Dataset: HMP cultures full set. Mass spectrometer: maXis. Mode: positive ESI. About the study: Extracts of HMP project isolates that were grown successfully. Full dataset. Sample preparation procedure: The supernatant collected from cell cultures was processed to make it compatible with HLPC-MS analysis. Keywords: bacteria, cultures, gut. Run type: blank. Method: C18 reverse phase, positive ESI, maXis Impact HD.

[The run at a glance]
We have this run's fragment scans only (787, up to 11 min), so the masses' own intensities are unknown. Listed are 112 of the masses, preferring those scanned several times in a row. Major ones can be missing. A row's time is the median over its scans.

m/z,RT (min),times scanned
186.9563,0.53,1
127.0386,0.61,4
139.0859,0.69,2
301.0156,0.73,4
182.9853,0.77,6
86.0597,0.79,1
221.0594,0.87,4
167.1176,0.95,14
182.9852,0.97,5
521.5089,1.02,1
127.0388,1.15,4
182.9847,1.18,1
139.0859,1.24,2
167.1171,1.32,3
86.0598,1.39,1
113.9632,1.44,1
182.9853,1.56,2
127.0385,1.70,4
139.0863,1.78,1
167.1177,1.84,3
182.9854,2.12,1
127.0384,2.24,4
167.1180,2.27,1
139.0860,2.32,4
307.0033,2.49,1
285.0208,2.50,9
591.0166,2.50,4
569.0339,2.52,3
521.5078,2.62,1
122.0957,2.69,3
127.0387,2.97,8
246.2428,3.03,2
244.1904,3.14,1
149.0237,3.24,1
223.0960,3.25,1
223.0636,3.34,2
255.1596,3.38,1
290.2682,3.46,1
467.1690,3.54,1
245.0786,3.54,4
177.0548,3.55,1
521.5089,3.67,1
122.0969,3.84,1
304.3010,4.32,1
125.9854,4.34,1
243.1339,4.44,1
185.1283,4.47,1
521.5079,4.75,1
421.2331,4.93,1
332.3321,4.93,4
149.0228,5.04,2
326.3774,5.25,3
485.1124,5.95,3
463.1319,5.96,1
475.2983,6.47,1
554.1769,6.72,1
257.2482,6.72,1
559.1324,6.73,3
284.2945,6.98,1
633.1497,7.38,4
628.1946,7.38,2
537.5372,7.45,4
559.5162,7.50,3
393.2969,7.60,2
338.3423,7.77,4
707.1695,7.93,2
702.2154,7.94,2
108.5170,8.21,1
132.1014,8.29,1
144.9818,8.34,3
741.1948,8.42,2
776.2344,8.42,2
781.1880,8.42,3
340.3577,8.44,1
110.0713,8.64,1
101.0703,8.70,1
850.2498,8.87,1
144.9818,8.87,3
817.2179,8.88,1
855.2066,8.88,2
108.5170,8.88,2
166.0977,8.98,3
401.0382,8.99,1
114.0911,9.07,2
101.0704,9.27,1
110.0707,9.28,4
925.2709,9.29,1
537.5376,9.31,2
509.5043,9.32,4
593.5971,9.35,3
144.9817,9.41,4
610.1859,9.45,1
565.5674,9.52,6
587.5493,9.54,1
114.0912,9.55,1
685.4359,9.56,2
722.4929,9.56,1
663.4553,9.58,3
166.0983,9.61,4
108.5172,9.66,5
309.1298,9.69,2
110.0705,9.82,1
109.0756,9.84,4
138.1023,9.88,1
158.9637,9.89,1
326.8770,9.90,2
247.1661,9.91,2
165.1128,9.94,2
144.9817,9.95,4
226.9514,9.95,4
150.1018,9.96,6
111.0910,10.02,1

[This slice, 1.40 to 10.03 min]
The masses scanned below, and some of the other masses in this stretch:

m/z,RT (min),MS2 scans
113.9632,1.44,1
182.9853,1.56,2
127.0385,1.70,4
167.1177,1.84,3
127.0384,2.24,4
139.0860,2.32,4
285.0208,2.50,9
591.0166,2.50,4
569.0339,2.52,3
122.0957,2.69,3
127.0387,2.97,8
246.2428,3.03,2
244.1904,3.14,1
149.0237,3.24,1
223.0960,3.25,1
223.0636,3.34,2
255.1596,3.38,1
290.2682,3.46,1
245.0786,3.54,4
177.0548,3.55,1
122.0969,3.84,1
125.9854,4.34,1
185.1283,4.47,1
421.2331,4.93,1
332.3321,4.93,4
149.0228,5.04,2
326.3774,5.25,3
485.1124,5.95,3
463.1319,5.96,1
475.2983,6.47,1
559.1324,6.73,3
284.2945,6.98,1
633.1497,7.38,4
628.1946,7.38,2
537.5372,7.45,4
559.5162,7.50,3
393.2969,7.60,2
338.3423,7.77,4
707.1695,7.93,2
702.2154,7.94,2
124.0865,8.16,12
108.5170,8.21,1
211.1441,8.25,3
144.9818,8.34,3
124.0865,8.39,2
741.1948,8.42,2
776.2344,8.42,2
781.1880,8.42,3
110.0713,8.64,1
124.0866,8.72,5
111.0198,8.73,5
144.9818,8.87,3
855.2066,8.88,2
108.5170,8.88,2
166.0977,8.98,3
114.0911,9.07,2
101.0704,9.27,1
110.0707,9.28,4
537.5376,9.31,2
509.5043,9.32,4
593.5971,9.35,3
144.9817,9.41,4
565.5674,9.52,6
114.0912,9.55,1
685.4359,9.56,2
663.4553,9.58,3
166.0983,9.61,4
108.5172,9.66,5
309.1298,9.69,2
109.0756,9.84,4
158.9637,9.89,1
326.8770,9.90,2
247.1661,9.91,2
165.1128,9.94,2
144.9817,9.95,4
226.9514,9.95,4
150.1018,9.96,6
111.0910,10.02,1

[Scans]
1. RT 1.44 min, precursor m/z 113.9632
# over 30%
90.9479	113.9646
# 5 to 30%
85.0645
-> Probably not a sample metabolite as such: iron adduct ion, FeC2H4NO+. This scan alone may not settle the call.

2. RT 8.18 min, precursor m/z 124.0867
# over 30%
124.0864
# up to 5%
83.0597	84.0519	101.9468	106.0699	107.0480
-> Ion formula C6H10N3+; adduct and structure open.

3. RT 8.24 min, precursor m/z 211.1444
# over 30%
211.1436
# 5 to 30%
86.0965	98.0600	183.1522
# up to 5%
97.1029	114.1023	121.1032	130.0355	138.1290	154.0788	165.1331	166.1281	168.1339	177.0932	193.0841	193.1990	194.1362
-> Likely formula C11H18N2O2 ([M+H]+, ion C11H19N2O2+).

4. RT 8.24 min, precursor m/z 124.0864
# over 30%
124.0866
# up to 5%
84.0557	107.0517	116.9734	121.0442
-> Ion formula C6H10N3+; adduct and structure open. This scan alone may not settle the call.

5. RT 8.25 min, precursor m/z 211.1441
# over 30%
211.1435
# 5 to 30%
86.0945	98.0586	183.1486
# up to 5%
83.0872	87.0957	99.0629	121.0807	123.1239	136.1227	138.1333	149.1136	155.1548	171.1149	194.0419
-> Likely formula C11H18N2O2 ([M+H]+, ion C11H19N2O2+).

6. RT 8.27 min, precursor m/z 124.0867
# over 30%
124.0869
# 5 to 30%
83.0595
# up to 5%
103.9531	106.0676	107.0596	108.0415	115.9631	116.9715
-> Ion formula C6H10N3+; adduct and structure open. This scan alone may not settle the call.
Assigned peaks:
- 83.0595 C4H7N2+ loss of C2H3N
- 107.0596 C6H7N2+ loss of NH3
- 124.0869 C6H10N3+ (precursor)

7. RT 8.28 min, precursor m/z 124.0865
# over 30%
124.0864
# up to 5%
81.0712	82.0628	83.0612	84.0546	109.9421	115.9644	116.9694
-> Ion formula C6H10N3+; adduct and structure open.

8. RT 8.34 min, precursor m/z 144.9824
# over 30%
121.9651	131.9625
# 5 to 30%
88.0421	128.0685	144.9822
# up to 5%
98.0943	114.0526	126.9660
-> Likely inorganic or metal-containing ion.

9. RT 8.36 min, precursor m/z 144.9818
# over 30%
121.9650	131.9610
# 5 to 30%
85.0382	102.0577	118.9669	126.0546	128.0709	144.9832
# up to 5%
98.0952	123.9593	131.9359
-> Likely inorganic or metal-containing ion.

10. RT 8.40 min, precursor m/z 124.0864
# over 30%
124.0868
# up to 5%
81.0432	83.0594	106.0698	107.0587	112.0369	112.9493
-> Ion formula C6H10N3+; adduct and structure open. This scan alone may not settle the call.

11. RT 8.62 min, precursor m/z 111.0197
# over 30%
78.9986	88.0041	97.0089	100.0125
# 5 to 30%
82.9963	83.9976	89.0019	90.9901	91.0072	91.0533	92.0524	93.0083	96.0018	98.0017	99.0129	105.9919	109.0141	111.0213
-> Best ion formula, uncertain: C2H8O3P+. This scan alone may not settle the call. Some main peaks are unassigned, so the spectrum may be mixed.

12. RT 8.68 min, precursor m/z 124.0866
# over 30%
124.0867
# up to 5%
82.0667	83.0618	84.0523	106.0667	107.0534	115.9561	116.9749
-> Ion formula C6H10N3+; adduct and structure open. This scan alone may not settle the call.

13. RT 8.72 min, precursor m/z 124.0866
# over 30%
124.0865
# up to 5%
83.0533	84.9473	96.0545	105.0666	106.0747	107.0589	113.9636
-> Best ion formula, uncertain: C6H10N3+.

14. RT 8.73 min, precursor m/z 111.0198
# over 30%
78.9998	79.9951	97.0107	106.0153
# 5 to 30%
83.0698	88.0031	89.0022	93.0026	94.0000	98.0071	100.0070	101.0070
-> Best ion formula, uncertain: C2H8O3P+. This scan alone may not settle the call.

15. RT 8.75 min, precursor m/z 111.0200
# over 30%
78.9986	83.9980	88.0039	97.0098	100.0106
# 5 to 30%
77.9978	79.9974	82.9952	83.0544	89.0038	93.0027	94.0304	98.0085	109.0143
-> Best ion formula, uncertain: C2H8O3P+. This scan alone may not settle the call. Some main peaks are unassigned, so the spectrum may be mixed.

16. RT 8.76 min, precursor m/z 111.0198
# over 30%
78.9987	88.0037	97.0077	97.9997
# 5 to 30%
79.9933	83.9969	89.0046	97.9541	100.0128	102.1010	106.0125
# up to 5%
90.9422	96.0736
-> Best ion formula, uncertain: C2H8O3P+. This scan alone may not settle the call. Some main peaks are unassigned, so the spectrum may be mixed.

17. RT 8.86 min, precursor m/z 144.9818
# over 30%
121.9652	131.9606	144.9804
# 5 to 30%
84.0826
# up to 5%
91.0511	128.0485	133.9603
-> Likely inorganic or metal-containing ion.

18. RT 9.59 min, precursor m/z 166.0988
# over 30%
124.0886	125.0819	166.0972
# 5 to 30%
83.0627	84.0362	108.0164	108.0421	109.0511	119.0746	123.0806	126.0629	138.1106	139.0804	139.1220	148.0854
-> Best ion formula, uncertain: C8H12N3O+. This scan alone may not settle the call.

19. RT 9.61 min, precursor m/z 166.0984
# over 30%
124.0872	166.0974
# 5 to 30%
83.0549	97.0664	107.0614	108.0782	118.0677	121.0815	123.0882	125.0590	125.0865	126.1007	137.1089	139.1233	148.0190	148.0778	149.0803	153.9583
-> Best ion formula, uncertain: C8H12N3O+. This scan alone may not settle the call.

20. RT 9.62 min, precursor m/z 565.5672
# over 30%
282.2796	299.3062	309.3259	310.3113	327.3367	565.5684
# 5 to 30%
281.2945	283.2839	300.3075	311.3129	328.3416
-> [M+H]+ of C36H72N2O2; probably N-[2-(hexadecanoylamino)ethyl]octadecanamide, CCCCCCCCCCCCCCCCCC(=O)NCCNC(=O)CCCCCCCCCCCCCCC or a near isomer. Likely class: Fatty Acyls.
Assigned peaks:
- 281.2945 C18H37N2+
- 282.2796 C18H36NO+
- 299.3062 C18H39N2O+
- 309.3259 C20H41N2+
- 310.3113 C20H40NO+
- 327.3367 C20H43N2O+
- 565.5684 C36H73N2O2+ (precursor)

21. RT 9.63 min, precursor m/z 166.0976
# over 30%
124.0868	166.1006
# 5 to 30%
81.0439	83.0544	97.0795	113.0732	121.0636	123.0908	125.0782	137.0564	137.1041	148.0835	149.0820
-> Losses from the precursor: C2H2O to 124.0868. Ranked ion formulas (unconfirmed): C8H12N3O+ 0.70. Top candidate: [M+H]+ of C8H11N3O. Under C8H12N3O+: assigned product ions: 124.0868 C6H10N3+, 123.0908 C7H11N2+, 81.0439 C4H5N2+.

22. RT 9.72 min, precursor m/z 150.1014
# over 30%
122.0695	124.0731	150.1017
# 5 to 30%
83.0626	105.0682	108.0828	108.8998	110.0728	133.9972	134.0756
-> Best ion formula, uncertain: C8H12N3+. This scan alone may not settle the call.

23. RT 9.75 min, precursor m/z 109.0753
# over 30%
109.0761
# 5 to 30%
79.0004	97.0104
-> Ion formula C6H9N2+; adduct and structure open. This scan alone may not settle the call.

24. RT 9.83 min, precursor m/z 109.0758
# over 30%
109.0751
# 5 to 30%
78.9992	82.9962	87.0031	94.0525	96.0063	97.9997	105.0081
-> Best ion formula, uncertain: C6H9N2+.

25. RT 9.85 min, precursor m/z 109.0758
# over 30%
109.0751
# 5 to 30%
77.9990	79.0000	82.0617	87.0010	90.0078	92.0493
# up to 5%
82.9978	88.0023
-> Likely formula C6H8N2 ([M+H]+, ion C6H9N2+).

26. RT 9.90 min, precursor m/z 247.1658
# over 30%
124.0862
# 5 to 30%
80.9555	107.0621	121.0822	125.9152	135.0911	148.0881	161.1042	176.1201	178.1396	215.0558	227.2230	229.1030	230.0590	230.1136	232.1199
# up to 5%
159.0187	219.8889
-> Best ion formula, uncertain: C12H19N6+.
Assigned peaks:
- 124.0862 C6H10N3+ loss of C6H9N3
- 135.0911 C8H11N2+ loss of C4H8N4

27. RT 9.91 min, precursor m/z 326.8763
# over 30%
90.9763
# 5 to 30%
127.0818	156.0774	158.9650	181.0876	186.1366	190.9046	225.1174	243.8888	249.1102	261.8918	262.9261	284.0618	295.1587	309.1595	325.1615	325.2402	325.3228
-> Probably not a sample metabolite as such: salt cluster ion, C2H4O4Cl2F3Na3K+. This scan alone may not settle the call.

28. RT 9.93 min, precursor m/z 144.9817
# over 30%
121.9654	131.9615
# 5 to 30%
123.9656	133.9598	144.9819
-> Likely inorganic or metal-containing ion.

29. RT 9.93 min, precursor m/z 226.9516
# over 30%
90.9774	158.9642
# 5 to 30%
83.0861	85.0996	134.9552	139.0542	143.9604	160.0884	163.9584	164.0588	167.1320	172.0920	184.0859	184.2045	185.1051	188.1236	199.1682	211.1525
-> Likely salt cluster ion. This scan alone may not settle the call.

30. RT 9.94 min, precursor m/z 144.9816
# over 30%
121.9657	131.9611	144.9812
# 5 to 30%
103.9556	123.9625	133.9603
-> Likely inorganic or metal-containing ion.

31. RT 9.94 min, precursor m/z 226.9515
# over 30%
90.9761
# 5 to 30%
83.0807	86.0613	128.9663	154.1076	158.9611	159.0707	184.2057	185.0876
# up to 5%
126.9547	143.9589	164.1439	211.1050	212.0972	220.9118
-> Likely salt cluster ion.

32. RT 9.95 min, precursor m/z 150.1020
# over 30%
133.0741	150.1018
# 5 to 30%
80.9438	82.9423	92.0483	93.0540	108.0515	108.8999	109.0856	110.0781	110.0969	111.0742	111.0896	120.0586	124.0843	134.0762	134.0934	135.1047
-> Best ion formula, uncertain: C8H12N3+.

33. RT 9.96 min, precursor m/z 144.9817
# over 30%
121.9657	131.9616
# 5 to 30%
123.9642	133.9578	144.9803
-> Likely inorganic or metal-containing ion.

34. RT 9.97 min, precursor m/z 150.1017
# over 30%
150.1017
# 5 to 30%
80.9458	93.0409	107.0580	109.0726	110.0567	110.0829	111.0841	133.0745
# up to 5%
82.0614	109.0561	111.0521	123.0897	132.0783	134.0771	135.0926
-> Ion formula C8H12N3+; adduct and structure open. This scan alone may not settle the call.

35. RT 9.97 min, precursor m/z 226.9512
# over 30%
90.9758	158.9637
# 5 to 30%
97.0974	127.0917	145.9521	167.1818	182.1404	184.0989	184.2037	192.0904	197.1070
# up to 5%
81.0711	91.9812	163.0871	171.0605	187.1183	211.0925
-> Likely salt cluster ion. This scan alone may not settle the call.

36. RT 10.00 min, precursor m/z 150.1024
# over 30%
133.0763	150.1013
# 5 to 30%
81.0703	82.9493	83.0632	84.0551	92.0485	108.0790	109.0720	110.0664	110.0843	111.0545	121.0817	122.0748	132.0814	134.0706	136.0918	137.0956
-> Ion formula C8H12N3+; adduct and structure open.

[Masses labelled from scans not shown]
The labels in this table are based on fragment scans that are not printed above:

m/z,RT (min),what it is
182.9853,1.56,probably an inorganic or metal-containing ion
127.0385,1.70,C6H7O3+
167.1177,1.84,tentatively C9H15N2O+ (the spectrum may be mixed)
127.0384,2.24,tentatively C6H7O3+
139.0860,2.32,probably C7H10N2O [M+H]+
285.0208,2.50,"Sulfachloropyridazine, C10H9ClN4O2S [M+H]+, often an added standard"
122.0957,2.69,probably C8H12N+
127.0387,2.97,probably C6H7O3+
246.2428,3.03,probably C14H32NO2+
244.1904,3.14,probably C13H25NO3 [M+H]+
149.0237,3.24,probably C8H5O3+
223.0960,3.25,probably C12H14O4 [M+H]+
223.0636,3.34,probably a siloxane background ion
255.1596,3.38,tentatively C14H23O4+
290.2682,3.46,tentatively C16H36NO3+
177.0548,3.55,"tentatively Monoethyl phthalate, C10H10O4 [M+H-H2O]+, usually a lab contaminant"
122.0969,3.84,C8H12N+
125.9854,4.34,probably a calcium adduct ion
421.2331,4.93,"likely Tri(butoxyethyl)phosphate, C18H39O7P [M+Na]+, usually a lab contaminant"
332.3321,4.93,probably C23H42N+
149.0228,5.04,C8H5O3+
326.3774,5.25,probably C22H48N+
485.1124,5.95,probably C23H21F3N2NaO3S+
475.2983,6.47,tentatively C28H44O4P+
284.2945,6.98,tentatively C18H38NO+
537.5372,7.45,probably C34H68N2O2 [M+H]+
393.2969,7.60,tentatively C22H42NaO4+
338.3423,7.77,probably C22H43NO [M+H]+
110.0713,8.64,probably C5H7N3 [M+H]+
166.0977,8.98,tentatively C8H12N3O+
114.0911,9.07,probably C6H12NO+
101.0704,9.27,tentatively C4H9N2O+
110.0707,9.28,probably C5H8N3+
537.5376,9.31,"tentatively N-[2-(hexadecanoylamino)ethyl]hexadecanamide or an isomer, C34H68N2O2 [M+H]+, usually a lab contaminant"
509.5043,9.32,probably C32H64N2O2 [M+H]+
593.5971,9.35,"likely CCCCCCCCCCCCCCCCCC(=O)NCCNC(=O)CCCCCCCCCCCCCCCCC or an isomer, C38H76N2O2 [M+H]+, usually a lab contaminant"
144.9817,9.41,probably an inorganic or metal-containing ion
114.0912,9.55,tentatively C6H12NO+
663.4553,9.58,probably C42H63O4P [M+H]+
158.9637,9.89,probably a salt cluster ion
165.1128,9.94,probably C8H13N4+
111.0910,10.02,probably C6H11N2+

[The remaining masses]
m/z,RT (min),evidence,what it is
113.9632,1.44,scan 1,probably an iron adduct ion
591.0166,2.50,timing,"probably [2M+Na]+ of the molecule that gives 285.0208 (Sulfachloropyridazine), often an added standard"
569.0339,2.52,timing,"probably [2M+H]+ of the molecule that gives 285.0208 (Sulfachloropyridazine), often an added standard"
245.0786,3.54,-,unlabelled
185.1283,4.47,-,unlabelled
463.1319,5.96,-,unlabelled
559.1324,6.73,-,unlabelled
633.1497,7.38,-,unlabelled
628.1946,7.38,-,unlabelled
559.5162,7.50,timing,probably [M+Na]+ of the molecule that gives 537.5372 (C34H68N2O2)
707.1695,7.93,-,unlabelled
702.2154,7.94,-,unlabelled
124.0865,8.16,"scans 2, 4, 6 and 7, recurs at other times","probably C6H10N3+ (perhaps background, or a peak's tail)"
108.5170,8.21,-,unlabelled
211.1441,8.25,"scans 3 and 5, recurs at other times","probably C11H18N2O2 [M+H]+ (perhaps background, or a peak's tail)"
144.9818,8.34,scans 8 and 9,probably an inorganic or metal-containing ion
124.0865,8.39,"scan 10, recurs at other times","probably C6H10N3+ (perhaps background, or a peak's tail)"
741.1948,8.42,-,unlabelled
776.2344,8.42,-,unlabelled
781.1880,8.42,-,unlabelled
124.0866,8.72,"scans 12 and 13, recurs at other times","probably C6H10N3+ (perhaps background, or a peak's tail)"
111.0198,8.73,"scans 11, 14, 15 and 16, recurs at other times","tentatively C2H8O3P+ (the spectrum may be mixed) (perhaps background, or a peak's tail)"
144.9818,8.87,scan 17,probably an inorganic or metal-containing ion
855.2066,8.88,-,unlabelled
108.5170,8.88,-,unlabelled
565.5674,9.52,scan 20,"likely N-[2-(hexadecanoylamino)ethyl]octadecanamide or an isomer, C36H72N2O2 [M+H]+, usually a lab contaminant"
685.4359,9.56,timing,probably [M+Na]+ of the molecule that gives 663.4553 (C42H63O4P)
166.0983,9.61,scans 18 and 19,tentatively C8H12N3O+
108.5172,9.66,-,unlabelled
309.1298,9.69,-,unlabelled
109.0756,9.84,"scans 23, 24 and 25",probably C6H8N2 [M+H]+
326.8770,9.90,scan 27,probably a salt cluster ion
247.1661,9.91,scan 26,tentatively C12H19N6+
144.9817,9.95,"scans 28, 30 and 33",probably an inorganic or metal-containing ion
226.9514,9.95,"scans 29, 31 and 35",probably a salt cluster ion
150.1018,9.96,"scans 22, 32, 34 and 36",tentatively C8H12N3+

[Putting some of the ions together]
- At 2.50 min, 3 masses probably come from one molecule, Sulfachloropyridazine (C10H9ClN4O2S), often an added standard: 285.0208 [M+H]+, 569.0339 [2M+H]+ and 591.0166 [2M+Na]+.
- At 7.45 min, 2 masses probably come from one molecule, C34H68N2O2: 537.5372 [M+H]+ and 559.5162 [M+Na]+.
- At 9.58 min, 2 masses probably come from one molecule, C42H63O4P: 663.4553 [M+H]+ and 685.4359 [M+Na]+.